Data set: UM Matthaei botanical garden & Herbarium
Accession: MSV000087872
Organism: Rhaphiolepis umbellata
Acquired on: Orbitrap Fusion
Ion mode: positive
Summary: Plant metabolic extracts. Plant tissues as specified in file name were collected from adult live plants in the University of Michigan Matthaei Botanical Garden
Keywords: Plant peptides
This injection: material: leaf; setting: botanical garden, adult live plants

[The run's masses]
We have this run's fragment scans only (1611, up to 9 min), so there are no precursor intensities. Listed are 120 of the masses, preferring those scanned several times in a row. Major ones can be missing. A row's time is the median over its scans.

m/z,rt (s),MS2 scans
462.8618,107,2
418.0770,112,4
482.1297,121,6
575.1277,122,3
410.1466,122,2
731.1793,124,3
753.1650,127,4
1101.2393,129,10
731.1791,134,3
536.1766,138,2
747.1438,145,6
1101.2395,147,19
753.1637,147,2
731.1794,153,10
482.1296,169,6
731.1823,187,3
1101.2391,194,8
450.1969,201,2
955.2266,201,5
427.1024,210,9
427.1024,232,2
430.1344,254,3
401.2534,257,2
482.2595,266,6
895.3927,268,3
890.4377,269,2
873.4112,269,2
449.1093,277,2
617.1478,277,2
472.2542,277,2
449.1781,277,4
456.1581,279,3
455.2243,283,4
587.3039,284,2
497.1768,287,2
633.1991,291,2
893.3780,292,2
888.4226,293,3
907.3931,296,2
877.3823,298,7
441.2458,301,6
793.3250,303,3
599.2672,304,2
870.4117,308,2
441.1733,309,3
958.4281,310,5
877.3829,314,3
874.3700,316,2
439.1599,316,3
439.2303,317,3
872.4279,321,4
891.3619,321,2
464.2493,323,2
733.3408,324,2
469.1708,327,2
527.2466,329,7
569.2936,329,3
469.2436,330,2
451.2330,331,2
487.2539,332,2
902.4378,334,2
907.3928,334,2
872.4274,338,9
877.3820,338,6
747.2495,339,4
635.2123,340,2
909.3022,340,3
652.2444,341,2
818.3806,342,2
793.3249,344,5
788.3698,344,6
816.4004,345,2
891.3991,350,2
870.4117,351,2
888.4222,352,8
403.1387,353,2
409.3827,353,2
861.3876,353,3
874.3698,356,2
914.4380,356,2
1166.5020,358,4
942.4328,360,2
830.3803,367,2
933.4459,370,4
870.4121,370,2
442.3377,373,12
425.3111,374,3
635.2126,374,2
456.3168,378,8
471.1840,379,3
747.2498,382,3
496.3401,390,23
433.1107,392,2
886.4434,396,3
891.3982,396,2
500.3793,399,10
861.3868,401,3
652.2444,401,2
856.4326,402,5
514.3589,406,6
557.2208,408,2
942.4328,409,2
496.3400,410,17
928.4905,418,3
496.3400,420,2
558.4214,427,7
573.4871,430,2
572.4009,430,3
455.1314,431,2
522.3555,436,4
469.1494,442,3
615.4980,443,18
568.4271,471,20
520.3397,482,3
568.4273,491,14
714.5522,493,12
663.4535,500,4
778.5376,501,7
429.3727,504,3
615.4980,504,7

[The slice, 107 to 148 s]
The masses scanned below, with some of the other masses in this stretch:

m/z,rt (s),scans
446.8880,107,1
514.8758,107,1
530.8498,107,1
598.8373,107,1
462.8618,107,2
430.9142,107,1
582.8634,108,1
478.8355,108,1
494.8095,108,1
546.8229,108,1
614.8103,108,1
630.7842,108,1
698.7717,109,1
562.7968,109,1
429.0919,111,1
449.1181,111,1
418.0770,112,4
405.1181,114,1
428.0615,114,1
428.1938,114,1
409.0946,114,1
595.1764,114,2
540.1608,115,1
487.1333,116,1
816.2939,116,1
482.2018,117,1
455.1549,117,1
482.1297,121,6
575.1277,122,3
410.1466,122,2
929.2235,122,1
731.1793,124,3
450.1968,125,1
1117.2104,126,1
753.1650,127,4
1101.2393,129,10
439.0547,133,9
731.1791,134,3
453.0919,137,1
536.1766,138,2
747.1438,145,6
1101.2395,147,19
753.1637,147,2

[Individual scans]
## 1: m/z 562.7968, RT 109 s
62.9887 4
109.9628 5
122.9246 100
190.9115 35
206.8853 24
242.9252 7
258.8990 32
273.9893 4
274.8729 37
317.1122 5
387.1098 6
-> Reads as inorganic or metal-containing ion.

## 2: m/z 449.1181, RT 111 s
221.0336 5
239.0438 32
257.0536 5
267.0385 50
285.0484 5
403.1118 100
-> No annotation.

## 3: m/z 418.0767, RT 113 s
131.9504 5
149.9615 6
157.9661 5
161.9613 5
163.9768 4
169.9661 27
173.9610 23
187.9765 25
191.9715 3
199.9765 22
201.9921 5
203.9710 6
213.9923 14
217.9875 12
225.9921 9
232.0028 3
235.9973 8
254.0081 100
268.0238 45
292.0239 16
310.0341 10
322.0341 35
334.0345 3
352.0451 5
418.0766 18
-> Reads as iron adduct ion (FeC12H26O12+).

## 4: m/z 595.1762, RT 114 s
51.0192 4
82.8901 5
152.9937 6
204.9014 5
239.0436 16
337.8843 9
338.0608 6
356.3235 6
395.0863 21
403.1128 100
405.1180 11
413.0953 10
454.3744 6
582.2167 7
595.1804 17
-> Formula candidates: C26H31N2O14+, score 0.15.

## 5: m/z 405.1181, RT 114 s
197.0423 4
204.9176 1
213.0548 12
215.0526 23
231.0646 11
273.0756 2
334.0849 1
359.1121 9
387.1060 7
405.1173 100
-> Precursor loses CH2O2 to 359.1121, C5H8O4 to 273.0756.

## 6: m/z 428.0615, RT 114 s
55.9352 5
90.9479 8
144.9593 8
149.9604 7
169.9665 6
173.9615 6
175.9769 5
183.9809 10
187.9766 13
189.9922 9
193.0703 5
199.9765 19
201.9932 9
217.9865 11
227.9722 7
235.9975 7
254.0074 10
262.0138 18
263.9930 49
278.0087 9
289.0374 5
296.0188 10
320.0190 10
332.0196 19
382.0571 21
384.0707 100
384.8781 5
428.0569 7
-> Reads as iron adduct ion (FeC13H24O12+).

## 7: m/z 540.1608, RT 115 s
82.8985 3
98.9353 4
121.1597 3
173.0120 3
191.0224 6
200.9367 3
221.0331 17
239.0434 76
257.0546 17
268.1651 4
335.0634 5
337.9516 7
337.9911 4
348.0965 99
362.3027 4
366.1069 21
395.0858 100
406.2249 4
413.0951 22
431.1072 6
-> Best ion formula, uncertain: C19H32NaO16+. What was isolated is the M+1 isotope of that ion.

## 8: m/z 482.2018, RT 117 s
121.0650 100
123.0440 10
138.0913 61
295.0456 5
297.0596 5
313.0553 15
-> Formula candidates: C23H32NO10+, score 0.85. Top candidate: [M+NH4]+ of C23H28O10. If C23H32NO10+: fragments: 313.0553 C13H13O9+, 295.0456 C13H11O8+, 123.0440 C7H7O2+, 121.0650 C8H9O+.

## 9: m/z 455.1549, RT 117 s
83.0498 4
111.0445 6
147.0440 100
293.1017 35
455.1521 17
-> Assigned product ions: 293.1017 C15H17O6+, 147.0440 C9H7O2+, 111.0445 C6H7O2+. Best ion formula, uncertain: C21H27O11+.

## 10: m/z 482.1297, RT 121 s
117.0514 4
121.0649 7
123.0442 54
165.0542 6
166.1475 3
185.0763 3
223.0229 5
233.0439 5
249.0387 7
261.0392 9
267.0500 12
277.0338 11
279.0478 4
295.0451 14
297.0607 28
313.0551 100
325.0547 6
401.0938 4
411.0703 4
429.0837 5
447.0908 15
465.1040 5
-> Ion C21H24NO12+, likely [M+NH4]+ of C21H20O12; structure open. Class: Flavonoids.

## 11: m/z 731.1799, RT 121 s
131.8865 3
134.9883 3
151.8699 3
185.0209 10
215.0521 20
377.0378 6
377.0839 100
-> Assigned ions: 377.0839 C16H18NaO9+, 215.0521 C7H12NaO6+. The ion is C32H36NaO18+. Class: Organooxygen compounds.

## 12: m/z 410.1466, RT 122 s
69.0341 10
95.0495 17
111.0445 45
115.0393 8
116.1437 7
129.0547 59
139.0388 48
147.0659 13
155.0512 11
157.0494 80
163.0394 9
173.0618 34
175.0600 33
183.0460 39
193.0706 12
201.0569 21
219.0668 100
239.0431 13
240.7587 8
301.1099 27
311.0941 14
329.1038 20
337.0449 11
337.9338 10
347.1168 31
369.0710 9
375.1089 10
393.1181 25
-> Fragments with one fitting formula: 116.1437 C7H18N+, 115.0393 C5H7O3+, 111.0445 C6H7O2+, 95.0495 C6H7O+, 69.0341 C4H5O+.

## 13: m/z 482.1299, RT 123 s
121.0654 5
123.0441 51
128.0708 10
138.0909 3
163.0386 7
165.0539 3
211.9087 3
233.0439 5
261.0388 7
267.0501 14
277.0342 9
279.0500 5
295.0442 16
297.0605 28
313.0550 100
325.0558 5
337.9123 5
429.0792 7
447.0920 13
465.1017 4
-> Fragments: 313.0550 C13H13O9+, 297.0605 C13H13O8+, 295.0442 C13H11O8+, 123.0441 C7H7O2+. The ion is C21H24NO12+. Class: Flavonoids.

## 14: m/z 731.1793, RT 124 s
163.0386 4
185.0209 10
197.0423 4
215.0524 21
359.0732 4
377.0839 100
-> The ion is C32H36NaO18+. Class: Organooxygen compounds.

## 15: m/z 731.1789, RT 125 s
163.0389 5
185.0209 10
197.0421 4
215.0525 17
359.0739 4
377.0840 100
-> The ion is C32H36NaO18+. Class: Organooxygen compounds.

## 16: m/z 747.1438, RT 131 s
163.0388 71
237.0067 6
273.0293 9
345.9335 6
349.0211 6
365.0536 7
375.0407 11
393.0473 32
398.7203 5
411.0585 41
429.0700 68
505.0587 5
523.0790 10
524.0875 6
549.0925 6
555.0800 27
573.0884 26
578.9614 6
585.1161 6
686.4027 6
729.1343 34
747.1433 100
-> Assigned ions: 729.1343 C25H28F3N4O18+, 578.9614 C13H6F3N4O19+, 163.0388 C9H7O3+. The ion is best explained as C25H30F3N4O19+.

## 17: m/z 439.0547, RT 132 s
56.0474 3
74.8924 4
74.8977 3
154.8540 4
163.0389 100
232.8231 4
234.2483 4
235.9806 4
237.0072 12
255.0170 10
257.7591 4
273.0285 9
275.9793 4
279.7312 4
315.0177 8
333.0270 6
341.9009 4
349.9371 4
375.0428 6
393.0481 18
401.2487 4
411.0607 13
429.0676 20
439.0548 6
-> Reads as calcium adduct ion (CaC17H19O11+).

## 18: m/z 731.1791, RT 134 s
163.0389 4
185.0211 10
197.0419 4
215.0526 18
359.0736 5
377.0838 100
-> Assigned product ions: 377.0838 C16H18NaO9+, 359.0736 C16H16NaO8+, 215.0526 C7H12NaO6+, 197.0419 C7H10NaO5+, 185.0211 C9H6NaO3+, 163.0389 C9H7O3+. The ion is C32H36NaO18+.

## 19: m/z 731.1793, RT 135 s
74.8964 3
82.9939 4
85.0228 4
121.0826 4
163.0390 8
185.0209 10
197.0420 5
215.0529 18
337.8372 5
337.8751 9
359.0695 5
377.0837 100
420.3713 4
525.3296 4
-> Fragment formulas: 215.0529 C7H12NaO6+, 185.0209 C9H6NaO3+. The ion is C32H36NaO18+.

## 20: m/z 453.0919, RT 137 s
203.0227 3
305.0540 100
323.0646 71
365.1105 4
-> Formula candidates: C14H21N4O11S+, score 0.09.

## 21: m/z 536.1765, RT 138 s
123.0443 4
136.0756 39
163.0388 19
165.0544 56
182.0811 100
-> Formula candidates: C25H30NO12+, score 0.88. Top candidate: [M+NH4]+ of C25H26O12. If C25H30NO12+: fragment formulas: 182.0811 C9H12NO3+, 165.0544 C9H9O3+, 163.0388 C9H7O3+.

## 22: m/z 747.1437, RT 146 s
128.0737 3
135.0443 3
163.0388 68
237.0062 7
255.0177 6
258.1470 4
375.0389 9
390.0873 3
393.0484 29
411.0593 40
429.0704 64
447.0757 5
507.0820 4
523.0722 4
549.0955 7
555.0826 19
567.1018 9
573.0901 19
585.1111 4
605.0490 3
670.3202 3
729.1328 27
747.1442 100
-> Formula candidates: C27H33F2O22+, score 0.90; C22H39N2O22S2+, score 0.09. Top candidate: [M+H]+ of C27H32F2O22. Precursor loses H2O to 729.1328.

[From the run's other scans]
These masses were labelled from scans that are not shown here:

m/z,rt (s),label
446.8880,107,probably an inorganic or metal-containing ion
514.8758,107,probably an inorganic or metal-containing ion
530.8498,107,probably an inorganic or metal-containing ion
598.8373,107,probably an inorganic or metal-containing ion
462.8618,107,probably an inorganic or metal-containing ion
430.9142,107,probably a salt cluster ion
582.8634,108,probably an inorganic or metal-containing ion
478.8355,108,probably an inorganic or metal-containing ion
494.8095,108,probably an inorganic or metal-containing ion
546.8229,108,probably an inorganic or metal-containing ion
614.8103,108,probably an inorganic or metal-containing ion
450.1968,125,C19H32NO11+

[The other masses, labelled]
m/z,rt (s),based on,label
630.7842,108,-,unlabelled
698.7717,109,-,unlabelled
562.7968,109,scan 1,probably an inorganic or metal-containing ion
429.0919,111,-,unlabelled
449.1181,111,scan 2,unlabelled
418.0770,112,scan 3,probably an iron adduct ion
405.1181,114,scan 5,unlabelled
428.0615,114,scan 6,probably an iron adduct ion
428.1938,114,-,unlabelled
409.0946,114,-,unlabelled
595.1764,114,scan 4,unlabelled
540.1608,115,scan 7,perhaps an isotope peak of C19H32NaO16+
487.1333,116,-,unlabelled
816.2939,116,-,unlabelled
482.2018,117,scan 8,unlabelled
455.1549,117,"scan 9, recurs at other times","tentatively C21H27O11+ (perhaps background, or a peak's tail)"
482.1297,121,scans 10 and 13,probably C21H20O12 [M+NH4]+
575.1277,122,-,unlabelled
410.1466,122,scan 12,unlabelled
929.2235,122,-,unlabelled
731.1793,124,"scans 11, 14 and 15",C32H36NaO18+
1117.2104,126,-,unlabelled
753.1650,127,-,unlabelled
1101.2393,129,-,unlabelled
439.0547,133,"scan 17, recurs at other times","probably a calcium adduct ion (perhaps background, or a peak's tail)"
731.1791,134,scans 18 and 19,C32H36NaO18+
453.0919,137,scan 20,unlabelled
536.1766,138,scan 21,unlabelled
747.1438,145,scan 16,C25H30F3N4O19+
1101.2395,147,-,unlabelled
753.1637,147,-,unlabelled